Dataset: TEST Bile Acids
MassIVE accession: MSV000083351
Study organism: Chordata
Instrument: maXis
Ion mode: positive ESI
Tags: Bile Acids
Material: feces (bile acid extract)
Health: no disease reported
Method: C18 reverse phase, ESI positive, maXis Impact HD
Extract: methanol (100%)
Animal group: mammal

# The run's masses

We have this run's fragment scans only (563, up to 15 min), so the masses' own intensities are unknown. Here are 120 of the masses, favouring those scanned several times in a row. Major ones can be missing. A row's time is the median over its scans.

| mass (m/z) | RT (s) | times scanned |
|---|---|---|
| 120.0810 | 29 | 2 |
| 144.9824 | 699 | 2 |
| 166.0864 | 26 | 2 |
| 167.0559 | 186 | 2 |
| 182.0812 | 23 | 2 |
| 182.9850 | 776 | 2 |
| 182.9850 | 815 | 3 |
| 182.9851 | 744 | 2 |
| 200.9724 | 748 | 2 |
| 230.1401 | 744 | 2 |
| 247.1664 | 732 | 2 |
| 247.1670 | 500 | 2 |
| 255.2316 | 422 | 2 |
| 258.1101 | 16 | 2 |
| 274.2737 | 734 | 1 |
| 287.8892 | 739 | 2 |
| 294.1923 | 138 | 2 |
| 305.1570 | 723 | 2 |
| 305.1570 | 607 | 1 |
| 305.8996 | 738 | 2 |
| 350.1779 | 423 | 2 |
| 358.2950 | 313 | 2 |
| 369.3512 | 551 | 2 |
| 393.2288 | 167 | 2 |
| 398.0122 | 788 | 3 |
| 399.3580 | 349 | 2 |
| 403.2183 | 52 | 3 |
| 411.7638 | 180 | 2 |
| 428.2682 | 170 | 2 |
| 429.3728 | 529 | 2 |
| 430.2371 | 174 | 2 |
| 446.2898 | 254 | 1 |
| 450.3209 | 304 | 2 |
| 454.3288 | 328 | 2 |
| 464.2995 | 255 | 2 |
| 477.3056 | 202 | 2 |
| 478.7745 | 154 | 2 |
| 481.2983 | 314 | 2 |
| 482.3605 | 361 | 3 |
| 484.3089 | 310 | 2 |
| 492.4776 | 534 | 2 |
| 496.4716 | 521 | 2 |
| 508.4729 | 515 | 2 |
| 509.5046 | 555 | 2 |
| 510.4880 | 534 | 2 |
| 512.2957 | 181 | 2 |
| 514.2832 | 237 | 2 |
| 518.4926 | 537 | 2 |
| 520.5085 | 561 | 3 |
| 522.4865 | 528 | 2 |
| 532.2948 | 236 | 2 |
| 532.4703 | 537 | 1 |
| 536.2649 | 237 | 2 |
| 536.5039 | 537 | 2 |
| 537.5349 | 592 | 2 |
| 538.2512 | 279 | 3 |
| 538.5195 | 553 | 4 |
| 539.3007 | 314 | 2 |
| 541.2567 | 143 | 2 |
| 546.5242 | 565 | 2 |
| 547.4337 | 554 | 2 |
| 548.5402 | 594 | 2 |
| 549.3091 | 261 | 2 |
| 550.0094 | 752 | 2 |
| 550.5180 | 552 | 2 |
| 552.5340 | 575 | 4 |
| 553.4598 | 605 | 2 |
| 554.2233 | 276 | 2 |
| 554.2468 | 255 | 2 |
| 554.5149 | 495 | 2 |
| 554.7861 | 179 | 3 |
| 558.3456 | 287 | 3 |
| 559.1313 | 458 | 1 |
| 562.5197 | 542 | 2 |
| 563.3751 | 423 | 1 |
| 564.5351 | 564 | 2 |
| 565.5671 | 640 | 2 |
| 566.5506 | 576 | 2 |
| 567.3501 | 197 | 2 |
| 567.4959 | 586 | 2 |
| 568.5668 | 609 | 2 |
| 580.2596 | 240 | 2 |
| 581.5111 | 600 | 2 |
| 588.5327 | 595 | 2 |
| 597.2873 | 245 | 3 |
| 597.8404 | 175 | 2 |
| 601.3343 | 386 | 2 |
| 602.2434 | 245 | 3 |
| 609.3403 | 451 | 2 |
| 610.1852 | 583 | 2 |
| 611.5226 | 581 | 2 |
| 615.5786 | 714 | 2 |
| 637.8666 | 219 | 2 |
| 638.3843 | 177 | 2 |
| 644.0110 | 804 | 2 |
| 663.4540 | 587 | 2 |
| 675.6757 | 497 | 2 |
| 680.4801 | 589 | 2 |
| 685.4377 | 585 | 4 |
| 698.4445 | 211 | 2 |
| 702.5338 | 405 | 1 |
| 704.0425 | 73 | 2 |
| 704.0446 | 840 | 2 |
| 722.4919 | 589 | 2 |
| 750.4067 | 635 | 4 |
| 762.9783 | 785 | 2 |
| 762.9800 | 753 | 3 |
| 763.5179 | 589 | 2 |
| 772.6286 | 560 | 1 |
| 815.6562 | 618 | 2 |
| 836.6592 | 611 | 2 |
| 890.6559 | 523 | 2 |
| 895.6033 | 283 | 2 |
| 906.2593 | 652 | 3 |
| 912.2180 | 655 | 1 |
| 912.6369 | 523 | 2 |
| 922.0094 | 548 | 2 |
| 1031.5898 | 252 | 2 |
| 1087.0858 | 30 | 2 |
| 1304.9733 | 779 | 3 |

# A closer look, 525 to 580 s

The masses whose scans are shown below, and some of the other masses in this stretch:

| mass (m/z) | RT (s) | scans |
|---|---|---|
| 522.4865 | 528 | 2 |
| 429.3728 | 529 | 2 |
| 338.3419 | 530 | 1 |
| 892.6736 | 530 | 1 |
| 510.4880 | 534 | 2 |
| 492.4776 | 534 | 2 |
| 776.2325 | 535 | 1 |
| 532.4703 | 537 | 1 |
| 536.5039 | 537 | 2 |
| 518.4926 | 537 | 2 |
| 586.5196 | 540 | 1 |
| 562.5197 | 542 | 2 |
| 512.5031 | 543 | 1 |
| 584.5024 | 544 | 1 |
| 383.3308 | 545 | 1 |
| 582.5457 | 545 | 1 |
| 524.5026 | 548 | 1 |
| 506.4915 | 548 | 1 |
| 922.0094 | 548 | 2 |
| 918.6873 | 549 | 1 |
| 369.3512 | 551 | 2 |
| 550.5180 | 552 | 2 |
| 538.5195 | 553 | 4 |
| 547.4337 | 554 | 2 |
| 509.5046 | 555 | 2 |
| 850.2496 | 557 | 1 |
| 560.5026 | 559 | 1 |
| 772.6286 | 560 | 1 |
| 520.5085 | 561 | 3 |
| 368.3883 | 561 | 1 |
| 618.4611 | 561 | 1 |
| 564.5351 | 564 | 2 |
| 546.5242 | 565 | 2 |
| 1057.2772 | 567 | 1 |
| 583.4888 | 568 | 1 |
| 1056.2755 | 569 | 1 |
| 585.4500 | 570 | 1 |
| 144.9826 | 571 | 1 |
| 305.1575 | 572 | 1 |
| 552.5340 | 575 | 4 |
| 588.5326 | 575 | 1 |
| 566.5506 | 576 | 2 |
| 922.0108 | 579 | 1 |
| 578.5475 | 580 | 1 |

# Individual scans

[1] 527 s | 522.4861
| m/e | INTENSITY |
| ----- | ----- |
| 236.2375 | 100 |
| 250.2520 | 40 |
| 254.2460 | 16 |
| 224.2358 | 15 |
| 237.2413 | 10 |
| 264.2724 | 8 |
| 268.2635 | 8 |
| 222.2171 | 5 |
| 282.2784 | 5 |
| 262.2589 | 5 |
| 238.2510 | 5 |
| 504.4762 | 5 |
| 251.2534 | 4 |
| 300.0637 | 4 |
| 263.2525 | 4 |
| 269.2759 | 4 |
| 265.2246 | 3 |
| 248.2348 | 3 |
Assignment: A weak lead: Cer 33:2;O2, C33H63NO3, [M+H]+. This scan alone may not settle the call.
Assigned peaks: 504.4762 C33H62NO2+ loss of H2O | 282.2784 C18H36NO+ | 268.2635 C17H34NO+ | 250.2520 C17H32N+ | 236.2375 C16H30N+

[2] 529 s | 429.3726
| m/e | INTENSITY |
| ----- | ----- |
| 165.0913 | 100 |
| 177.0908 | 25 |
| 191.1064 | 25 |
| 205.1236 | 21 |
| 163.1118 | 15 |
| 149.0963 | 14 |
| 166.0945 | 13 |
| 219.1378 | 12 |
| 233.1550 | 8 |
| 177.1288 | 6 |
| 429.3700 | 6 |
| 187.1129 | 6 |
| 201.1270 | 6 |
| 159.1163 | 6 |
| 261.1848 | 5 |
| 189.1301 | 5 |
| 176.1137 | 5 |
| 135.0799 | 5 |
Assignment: The ion is C29H49O2+.
Assigned peaks: 429.3700 precursor | 261.1848 C17H25O2+ | 219.1378 C14H19O2+ | 201.1270 C14H17O+ | 191.1064 C12H15O2+ | 177.0908 C11H13O2+ | 165.0913 C10H13O2+ | 163.1118 C11H15O+ | 159.1163 C12H15+ | 149.0963 C10H13O+ | 135.0799 C9H11O+

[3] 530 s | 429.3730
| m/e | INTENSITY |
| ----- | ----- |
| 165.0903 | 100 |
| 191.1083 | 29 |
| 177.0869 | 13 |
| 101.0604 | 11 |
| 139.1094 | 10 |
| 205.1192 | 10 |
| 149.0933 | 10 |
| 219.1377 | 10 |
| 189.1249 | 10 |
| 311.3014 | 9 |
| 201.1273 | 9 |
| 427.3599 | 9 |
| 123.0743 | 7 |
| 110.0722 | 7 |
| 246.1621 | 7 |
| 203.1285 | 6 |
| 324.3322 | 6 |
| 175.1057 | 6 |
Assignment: The ion is C29H49O2+.
Assigned peaks: 219.1377 C14H19O2+ | 201.1273 C14H17O+ | 165.0903 C10H13O2+ | 101.0604 C5H9O2+

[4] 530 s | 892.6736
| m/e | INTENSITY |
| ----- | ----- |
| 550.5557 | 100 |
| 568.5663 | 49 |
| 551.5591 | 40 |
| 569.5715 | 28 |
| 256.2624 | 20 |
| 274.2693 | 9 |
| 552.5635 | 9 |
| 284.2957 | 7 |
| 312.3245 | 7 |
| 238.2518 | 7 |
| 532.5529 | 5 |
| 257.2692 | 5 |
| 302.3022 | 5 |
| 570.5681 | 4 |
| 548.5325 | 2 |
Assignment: A weak lead: Hex2Cer 36:0;O2, C48H93NO13, [M+H]+.
Assigned peaks: 568.5663 C36H74NO3+ | 550.5557 C36H72NO2+ | 284.2957 C18H38NO+

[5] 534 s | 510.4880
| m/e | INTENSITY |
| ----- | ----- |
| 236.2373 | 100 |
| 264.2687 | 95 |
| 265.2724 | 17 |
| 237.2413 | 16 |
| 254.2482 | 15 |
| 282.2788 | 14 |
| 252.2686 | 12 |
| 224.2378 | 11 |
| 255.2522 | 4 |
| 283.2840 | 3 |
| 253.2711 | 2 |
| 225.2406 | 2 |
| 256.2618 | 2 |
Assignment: [M+H]+ of Cer 32:1;O2, C32H63NO3 (rule-based lipid annotation).
Assigned peaks: 282.2788 C18H36NO+ | 264.2687 C18H34N+ | 254.2482 C16H32NO+ | 252.2686 C17H34N+ | 236.2373 C16H30N+ | 224.2378 C15H30N+

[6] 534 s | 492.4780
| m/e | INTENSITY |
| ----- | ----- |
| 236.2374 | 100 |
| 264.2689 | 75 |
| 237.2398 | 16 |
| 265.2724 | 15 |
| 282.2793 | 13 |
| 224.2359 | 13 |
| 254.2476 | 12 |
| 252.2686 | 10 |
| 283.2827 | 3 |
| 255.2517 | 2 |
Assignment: Comes out with scan 5, and together they fit one molecule, C32H63NO3, as [M+H]+ there and [M+H-H2O]+ here. Lipid: Cer 32:1;O2 (C32H63NO3, [M+H-H2O]+).
Assigned peaks: 282.2793 C18H36NO+ | 264.2689 C18H34N+ | 254.2476 C16H32NO+ | 252.2686 C17H34N+ | 236.2374 C16H30N+

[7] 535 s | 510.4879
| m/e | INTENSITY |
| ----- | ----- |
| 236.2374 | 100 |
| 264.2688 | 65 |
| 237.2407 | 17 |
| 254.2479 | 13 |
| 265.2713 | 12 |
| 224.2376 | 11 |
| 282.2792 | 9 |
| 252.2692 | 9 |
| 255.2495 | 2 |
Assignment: Cer 32:1;O2, C32H63NO3, [M+H]+; ceramide by its class-specific fragments.
Assigned peaks: 282.2792 C18H36NO+ | 264.2688 C18H34N+ | 254.2479 C16H32NO+ | 252.2692 C17H34N+ | 236.2374 C16H30N+ | 224.2376 C15H30N+

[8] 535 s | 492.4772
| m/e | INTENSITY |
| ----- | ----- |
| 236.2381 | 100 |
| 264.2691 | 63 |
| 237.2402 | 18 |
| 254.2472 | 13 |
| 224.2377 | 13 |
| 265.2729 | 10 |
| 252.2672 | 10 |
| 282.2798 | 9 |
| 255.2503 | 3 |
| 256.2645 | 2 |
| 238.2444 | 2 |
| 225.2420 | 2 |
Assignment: Elutes with scan 5, and together they fit one molecule, C32H63NO3, as [M+H]+ there and [M+H-H2O]+ here. Cer 32:1;O2, C32H63NO3, [M+H-H2O]+; ceramide by its class-specific fragments.
Assigned peaks: 282.2798 C18H36NO+ | 264.2691 C18H34N+ | 254.2472 C16H32NO+ | 236.2381 C16H30N+ | 224.2377 C15H30N+

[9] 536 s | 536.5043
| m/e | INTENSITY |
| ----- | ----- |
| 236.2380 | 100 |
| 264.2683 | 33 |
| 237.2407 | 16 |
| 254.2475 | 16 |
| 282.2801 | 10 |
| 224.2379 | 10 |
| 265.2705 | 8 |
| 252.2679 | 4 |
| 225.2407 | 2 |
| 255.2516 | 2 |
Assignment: ceramide; Cer 34:2;O2; C34H65NO3; [M+H]+. Only the total of carbons and double bonds is known.
Assigned peaks: 282.2801 C18H36NO+ | 264.2683 C18H34N+ | 254.2475 C16H32NO+ | 236.2380 C16H30N+ | 224.2379 C15H30N+

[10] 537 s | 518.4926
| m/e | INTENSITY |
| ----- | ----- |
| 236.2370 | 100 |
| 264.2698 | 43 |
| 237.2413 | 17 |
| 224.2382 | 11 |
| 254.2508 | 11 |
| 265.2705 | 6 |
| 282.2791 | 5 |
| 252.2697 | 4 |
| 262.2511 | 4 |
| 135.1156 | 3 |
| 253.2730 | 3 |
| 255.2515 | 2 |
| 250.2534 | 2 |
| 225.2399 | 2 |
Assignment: Appears at about the same time as scan 9, and together they fit one molecule, C34H65NO3, as [M+H]+ there and [M+H-H2O]+ here. ceramide; Cer 34:2;O2; C34H65NO3; [M+H-H2O]+.
Assigned peaks: 282.2791 C18H36NO+ | 252.2697 C17H34N+ | 236.2370 C16H30N+ | 224.2382 C15H30N+

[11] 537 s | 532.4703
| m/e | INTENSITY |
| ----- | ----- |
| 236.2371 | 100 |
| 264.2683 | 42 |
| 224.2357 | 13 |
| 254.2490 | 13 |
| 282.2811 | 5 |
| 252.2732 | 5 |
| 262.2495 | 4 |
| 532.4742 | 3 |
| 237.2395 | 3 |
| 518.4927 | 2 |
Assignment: Elutes with scan 5, and together they fit one molecule, C32H63NO3, as [M+H]+ there and [M+Na]+ here. A weak lead: Cer 32:1;O2, C32H63NO3, [M+Na]+. This ion alone may not settle the call.
Assigned peaks: 532.4742 precursor | 264.2683 C18H34N+ | 236.2371 C16H30N+

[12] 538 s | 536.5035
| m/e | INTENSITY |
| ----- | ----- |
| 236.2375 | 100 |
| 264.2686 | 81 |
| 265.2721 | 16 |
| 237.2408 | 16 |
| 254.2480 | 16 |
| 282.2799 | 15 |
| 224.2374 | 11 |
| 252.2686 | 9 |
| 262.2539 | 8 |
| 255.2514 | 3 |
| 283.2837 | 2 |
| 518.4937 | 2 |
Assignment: Lipid: Cer 34:2;O2 (C34H65NO3, [M+H]+).
Assigned peaks: 282.2799 C18H36NO+ | 264.2686 C18H34N+ | 262.2539 C18H32N+ | 254.2480 C16H32NO+ | 252.2686 C17H34N+ | 236.2375 C16H30N+ | 224.2374 C15H30N+

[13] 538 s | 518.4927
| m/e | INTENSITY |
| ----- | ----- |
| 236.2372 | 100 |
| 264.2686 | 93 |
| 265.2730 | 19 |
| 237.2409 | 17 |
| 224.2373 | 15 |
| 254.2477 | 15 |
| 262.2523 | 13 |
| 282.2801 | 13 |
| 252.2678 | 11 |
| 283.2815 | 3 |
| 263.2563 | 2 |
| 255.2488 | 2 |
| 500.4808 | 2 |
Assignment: Appears at about the same time as scan 9, and the two masses fit one molecule, C34H65NO3, as [M+H]+ there and [M+H-H2O]+ here. Lipid: Cer 34:2;O2 (C34H65NO3, [M+H-H2O]+).
Assigned peaks: 282.2801 C18H36NO+ | 264.2686 C18H34N+ | 262.2523 C18H32N+ | 254.2477 C16H32NO+ | 252.2678 C17H34N+ | 236.2372 C16H30N+ | 224.2373 C15H30N+

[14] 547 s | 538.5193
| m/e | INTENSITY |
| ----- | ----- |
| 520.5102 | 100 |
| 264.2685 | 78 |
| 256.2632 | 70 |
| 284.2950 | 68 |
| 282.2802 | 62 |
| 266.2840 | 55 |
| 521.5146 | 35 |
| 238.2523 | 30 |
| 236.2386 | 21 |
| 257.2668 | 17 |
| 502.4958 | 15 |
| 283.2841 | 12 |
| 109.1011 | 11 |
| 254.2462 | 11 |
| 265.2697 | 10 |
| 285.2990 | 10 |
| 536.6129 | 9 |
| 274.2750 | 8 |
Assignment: ceramide; Cer 18:1;O2/16:0; C34H67NO3; [M+H]+. Double-bond positions are not determined.
Assigned peaks: 520.5102 C34H66NO2+ loss of H2O | 284.2950 C18H38NO+ | 282.2802 C18H36NO+ | 274.2750 C16H36NO2+ | 266.2840 C18H36N+ | 264.2685 C18H34N+ | 256.2632 C16H34NO+ | 238.2523 C16H32N+ | 109.1011 C8H13+

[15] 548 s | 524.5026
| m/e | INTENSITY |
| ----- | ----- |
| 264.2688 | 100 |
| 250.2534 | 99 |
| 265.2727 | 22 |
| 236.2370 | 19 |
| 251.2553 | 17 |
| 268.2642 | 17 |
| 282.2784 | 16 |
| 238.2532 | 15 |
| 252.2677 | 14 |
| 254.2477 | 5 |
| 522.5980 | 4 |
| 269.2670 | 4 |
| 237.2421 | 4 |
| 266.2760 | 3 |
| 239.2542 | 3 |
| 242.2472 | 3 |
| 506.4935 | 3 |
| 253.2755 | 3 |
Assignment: ceramide; Cer 33:1;O2; C33H65NO3; [M+H]+.
Assigned peaks: 282.2784 C18H36NO+ | 268.2642 C17H34NO+ | 264.2688 C18H34N+ | 254.2477 C16H32NO+ | 250.2534 C17H32N+ | 238.2532 C16H32N+ | 236.2370 C16H30N+

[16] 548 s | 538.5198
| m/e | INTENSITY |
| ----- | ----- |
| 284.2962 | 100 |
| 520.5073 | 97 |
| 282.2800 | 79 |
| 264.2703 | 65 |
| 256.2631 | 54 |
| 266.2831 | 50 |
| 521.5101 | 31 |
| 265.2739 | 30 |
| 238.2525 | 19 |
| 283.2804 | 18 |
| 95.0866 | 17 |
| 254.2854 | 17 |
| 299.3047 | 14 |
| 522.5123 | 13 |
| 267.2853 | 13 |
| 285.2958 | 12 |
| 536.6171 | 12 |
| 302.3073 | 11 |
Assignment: Fragments are those of a ceramide. Mass fits Cer 18:1;O2/16:0, C34H67NO3, as [M+H]+.
Assigned peaks: 520.5073 C34H66NO2+ loss of H2O | 282.2800 C18H36NO+ | 256.2631 C16H34NO+ | 254.2854 C17H36N+ | 238.2525 C16H32N+

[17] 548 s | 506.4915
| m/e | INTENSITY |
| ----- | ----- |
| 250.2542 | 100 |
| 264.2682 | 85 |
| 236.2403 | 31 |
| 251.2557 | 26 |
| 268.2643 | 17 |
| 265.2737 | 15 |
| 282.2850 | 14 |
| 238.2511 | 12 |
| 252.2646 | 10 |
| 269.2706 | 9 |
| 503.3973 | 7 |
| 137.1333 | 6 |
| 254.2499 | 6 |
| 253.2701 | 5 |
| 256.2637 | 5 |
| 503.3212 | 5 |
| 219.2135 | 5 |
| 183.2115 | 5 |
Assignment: Appears at about the same time as scan 15, and together they fit one molecule, C33H65NO3, as [M+H]+ there and [M+H-H2O]+ here. Level 3: Cer 33:1;O2 | C33H65NO3 | [M+H-H2O]+.
Assigned peaks: 268.2643 C17H34NO+ | 264.2682 C18H34N+ | 256.2637 C16H34NO+ | 183.2115 C13H27+ | 137.1333 C10H17+

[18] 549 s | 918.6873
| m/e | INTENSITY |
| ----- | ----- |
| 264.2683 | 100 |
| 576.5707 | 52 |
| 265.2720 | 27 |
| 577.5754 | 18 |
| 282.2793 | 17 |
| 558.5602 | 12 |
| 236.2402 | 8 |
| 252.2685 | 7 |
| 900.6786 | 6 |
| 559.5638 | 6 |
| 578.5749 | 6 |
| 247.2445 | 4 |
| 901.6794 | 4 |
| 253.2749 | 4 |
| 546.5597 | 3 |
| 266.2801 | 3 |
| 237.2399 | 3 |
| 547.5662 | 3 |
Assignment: C50H96NO13+; most likely C50H95NO13 as [M+H]+. No structure assigned. Likely class: Sphingolipids.
Assigned peaks: 900.6786 C50H94NO12+ loss of H2O | 576.5707 C38H74NO2+ | 558.5602 C38H72NO+ | 282.2793 C18H36NO+ | 264.2683 C18H34N+ | 252.2685 C17H34N+

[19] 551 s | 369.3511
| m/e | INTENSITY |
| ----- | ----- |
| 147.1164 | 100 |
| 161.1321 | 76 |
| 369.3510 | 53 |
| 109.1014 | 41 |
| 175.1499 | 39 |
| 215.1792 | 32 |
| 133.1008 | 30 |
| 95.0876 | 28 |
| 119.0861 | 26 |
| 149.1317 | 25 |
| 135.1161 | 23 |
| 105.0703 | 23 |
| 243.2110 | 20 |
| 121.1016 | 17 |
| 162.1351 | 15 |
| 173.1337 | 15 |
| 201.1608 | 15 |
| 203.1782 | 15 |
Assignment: The ion is C27H45+. Likely class: Steroids and steroid derivatives.
Assigned peaks: 369.3510 precursor | 243.2110 C18H27+ | 215.1792 C16H23+ | 161.1321 C12H17+ | 149.1317 C11H17+ | 147.1164 C11H15+ | 135.1161 C10H15+ | 133.1008 C10H13+ | 121.1016 C9H13+ | 119.0861 C9H11+ | 109.1014 C8H13+ | 105.0703 C8H9+

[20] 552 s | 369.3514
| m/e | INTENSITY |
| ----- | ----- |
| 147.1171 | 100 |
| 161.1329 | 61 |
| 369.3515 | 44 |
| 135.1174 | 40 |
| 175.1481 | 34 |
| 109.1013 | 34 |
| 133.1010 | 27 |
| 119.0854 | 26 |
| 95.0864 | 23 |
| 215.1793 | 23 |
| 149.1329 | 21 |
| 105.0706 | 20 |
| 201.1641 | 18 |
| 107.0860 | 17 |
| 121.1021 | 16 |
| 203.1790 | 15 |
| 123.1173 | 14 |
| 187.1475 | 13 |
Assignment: The ion is C27H45+.
Assigned peaks: 369.3515 precursor | 215.1793 C16H23+ | 203.1790 C15H23+ | 201.1641 C15H21+ | 187.1475 C14H19+ | 175.1481 C13H19+ | 161.1329 C12H17+ | 149.1329 C11H17+ | 147.1171 C11H15+ | 135.1174 C10H15+ | 133.1010 C10H13+ | 123.1173 C9H15+ | 121.1021 C9H13+ | 119.0854 C9H11+ | 109.1013 C8H13+ | 107.0860 C8H11+ | 105.0706 C8H9+ | 95.0864 C7H11+

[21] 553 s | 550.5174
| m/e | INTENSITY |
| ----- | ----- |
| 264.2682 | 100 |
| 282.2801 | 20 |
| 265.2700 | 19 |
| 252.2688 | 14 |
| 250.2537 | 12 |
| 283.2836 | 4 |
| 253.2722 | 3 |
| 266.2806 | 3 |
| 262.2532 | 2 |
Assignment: The fragments point to ceramide: Cer 18:1;O2/17:1, C35H67NO3, [M+H]+.
Assigned peaks: 282.2801 C18H36NO+ | 264.2682 C18H34N+ | 252.2688 C17H34N+ | 250.2537 C17H32N+

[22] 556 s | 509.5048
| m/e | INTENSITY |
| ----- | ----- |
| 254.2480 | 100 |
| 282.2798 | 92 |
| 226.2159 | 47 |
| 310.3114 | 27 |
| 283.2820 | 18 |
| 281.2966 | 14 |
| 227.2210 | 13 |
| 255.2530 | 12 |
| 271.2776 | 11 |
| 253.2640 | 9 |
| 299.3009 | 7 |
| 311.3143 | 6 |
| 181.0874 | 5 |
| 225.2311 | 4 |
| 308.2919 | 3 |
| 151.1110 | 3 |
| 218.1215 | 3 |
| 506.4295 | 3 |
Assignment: C32H65N2O2+; most likely C32H64N2O2 as [M+H]+. No structure assigned. Likely class: Fatty Acyls.
Structure candidates for C32H64N2O2 [M+H]+, most likely first: N-[2-(tetradecanoylamino)ethyl]hexadecanamide, CCCCCCCCCCCCCCCC(=O)NCCNC(=O)CCCCCCCCCCCCC 50% | none of these 50%
Assigned peaks: 310.3114 C20H40NO+ | 282.2798 C18H36NO+ | 254.2480 C16H32NO+ | 253.2640 C16H33N2+ | 226.2159 C14H28NO+

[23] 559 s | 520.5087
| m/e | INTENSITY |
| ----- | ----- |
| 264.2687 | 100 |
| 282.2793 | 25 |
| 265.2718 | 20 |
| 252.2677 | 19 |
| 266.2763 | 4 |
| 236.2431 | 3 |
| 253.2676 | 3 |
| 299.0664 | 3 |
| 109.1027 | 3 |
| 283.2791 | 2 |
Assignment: Lipid: Cer 18:1;O2/16:0 (C34H67NO3, [M+H-H2O]+).
Assigned peaks: 282.2793 C18H36NO+ | 264.2687 C18H34N+ | 252.2677 C17H34N+

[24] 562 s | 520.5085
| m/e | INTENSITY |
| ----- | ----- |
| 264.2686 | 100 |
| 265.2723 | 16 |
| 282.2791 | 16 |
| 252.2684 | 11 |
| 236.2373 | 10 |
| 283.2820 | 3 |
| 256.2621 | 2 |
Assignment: Fragments are those of a ceramide. Mass fits Cer 18:1;O2/16:0, C34H67NO3, as [M+H-H2O]+.
Assigned peaks: 282.2791 C18H36NO+ | 264.2686 C18H34N+ | 252.2684 C17H34N+ | 236.2373 C16H30N+

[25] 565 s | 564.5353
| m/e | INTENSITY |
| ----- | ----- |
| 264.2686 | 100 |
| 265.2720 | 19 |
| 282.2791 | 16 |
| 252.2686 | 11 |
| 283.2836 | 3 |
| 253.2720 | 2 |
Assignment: ceramide; Cer 18:1;O2/18:1; C36H69NO3; [M+H]+. Double-bond positions are not determined.
Assigned peaks: 282.2791 C18H36NO+ | 264.2686 C18H34N+ | 252.2686 C17H34N+

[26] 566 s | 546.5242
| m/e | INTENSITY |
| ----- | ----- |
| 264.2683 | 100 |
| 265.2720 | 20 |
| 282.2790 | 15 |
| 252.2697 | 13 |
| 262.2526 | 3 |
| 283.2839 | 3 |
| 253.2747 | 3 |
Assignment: Elutes with scan 25, and together they fit one molecule, C36H69NO3, as [M+H]+ there and [M+H-H2O]+ here. Lipid: Cer 18:1;O2/18:1 (C36H69NO3, [M+H-H2O]+).
Assigned peaks: 282.2790 C18H36NO+ | 264.2683 C18H34N+

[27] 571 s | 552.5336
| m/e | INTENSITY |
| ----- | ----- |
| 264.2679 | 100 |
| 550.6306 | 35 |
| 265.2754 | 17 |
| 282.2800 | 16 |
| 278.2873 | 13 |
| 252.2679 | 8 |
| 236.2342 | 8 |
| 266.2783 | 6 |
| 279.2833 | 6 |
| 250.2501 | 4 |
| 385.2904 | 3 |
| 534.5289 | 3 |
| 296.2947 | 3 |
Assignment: Level 3: Cer 18:1;O2/17:0 | C35H69NO3 | [M+H]+.
Assigned peaks: 282.2800 C18H36NO+ | 264.2679 C18H34N+ | 252.2679 C17H34N+

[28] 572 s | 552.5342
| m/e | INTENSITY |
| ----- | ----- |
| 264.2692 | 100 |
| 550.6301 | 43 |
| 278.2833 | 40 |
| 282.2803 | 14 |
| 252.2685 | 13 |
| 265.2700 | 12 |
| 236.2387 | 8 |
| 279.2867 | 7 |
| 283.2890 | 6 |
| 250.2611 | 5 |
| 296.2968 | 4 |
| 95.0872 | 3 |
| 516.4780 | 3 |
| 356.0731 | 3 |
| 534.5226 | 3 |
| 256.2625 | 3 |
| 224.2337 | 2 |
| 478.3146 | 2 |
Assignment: Fragments are those of a ceramide. Mass fits Cer 35:1;O2, C35H69NO3, as [M+H]+.
Assigned peaks: 282.2803 C18H36NO+ | 278.2833 C19H36N+ | 264.2692 C18H34N+ | 252.2685 C17H34N+

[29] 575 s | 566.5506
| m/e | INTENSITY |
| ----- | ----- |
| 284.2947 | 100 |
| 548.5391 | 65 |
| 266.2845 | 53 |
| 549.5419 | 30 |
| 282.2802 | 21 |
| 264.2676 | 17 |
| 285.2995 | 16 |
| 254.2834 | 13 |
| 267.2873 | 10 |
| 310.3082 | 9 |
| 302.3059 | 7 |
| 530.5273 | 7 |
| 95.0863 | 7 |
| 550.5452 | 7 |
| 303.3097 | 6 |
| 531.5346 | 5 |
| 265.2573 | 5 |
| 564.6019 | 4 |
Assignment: A weak lead: Cer 36:1;O2, C36H71NO3, [M+H]+.
Assigned peaks: 548.5391 C36H70NO2+ loss of H2O | 302.3059 C18H40NO2+ | 284.2947 C18H38NO+ | 282.2802 C18H36NO+ | 266.2845 C18H36N+ | 254.2834 C17H36N+ | 95.0863 C7H11+

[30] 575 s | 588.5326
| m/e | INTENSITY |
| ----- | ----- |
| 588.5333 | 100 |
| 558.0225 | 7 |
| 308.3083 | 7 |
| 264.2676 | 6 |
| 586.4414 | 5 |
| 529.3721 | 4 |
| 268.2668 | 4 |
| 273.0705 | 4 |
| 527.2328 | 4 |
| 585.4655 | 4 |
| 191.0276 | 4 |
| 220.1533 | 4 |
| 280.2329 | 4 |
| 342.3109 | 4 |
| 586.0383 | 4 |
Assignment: Elutes with scan 29, and together they fit one molecule, C36H71NO3, as [M+H]+ there and [M+Na]+ here. The ion is then C36H71NNaO3+.

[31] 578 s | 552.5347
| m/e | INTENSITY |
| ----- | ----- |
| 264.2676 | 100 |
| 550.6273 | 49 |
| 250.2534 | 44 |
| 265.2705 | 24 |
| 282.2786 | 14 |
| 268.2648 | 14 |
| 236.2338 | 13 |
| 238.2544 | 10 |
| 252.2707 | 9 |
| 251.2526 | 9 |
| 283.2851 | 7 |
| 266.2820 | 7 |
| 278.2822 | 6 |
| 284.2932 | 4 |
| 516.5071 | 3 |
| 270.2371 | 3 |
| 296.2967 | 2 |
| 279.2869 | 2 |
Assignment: [M+H]+ of Cer 35:1;O2, C35H69NO3 (rule-based lipid annotation).
Assigned peaks: 282.2786 C18H36NO+ | 250.2534 C17H32N+

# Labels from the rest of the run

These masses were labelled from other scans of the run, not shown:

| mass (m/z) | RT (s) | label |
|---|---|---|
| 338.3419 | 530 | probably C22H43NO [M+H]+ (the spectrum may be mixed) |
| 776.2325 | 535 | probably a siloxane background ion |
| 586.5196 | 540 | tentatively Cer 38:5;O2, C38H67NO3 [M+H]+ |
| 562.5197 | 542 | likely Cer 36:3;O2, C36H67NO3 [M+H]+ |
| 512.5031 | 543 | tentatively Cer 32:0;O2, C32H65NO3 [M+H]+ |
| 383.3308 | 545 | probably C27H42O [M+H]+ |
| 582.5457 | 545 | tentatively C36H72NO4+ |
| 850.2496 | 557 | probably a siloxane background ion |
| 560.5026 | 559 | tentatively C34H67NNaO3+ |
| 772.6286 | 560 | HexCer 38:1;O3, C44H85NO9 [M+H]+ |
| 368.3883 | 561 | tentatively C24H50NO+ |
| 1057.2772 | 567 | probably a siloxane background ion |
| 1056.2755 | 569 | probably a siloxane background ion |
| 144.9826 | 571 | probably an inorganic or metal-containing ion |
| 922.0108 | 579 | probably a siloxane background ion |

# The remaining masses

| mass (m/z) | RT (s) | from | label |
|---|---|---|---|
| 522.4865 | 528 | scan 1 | tentatively Cer 33:2;O2, C33H63NO3 [M+H]+ |
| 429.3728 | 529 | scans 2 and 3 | C29H49O2+ |
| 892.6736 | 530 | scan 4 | tentatively Hex2Cer 36:0;O2, C48H93NO13 [M+H]+ |
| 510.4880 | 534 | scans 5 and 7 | Cer 32:1;O2, C32H63NO3 [M+H]+ |
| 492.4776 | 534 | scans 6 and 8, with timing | probably [M+H-H2O]+ of the molecule that gives 510.4880 (Cer 32:1;O2) |
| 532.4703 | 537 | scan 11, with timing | probably [M+Na]+ of the molecule that gives 510.4880 (Cer 32:1;O2) |
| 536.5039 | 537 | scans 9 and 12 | Cer 34:2;O2, C34H65NO3 [M+H]+ |
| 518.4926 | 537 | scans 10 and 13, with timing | probably [M+H-H2O]+ of the molecule that gives 536.5039 (Cer 34:2;O2) |
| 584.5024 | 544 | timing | probably [M+Na]+ of the molecule that gives 562.5197 (likely Cer 36:3;O2) |
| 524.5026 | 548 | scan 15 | Cer 33:1;O2, C33H65NO3 [M+H]+ |
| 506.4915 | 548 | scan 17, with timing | probably [M+H-H2O]+ of the molecule that gives 524.5026 (Cer 33:1;O2) |
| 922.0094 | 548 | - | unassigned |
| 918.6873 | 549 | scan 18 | probably C50H95NO13 [M+H]+ |
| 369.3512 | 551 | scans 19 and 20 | C27H45+ |
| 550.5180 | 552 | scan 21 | Cer 18:1;O2/17:1, C35H67NO3 [M+H]+ |
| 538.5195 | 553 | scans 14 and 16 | Cer 18:1;O2/16:0, C34H67NO3 [M+H]+ |
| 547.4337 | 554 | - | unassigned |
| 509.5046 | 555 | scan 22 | probably C32H64N2O2 [M+H]+ |
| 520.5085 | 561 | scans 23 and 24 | Cer 18:1;O2/16:0, C34H67NO3 [M+H-H2O]+ |
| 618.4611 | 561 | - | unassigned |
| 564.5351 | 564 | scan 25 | Cer 18:1;O2/18:1, C36H69NO3 [M+H]+ |
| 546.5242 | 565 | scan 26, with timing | probably [M+H-H2O]+ of the molecule that gives 564.5351 (Cer 18:1;O2/18:1) |
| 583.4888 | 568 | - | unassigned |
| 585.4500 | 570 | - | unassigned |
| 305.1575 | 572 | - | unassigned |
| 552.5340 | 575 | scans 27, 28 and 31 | Cer 18:1;O2/17:0, C35H69NO3 [M+H]+ |
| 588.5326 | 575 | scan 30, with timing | probably [M+Na]+ of the molecule that gives 566.5506 (tentatively Cer 36:1;O2) |
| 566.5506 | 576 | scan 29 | tentatively Cer 36:1;O2, C36H71NO3 [M+H]+ |
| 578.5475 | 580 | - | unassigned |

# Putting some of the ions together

- At 534 s, 3 masses probably come from one molecule, Cer 32:1;O2 (C32H63NO3): 510.4880 [M+H]+, 532.4703 [M+Na]+ and 492.4776 [M+H-H2O]+.
- At 537 s, 2 masses probably come from one molecule, Cer 34:2;O2 (C34H65NO3): 536.5039 [M+H]+ and 518.4926 [M+H-H2O]+.
- At 542 s, 2 masses probably come from one molecule, likely Cer 36:3;O2 (C36H67NO3): 562.5197 [M+H]+ and 584.5024 [M+Na]+.
- At 548 s, 2 masses probably come from one molecule, Cer 33:1;O2 (C33H65NO3): 524.5026 [M+H]+ and 506.4915 [M+H-H2O]+.
- At 564 s, 2 masses probably come from one molecule, Cer 18:1;O2/18:1 (C36H69NO3): 564.5351 [M+H]+ and 546.5242 [M+H-H2O]+.
- At 576 s, 2 masses probably come from one molecule, tentatively Cer 36:1;O2 (C36H71NO3): 566.5506 [M+H]+ and 588.5326 [M+Na]+.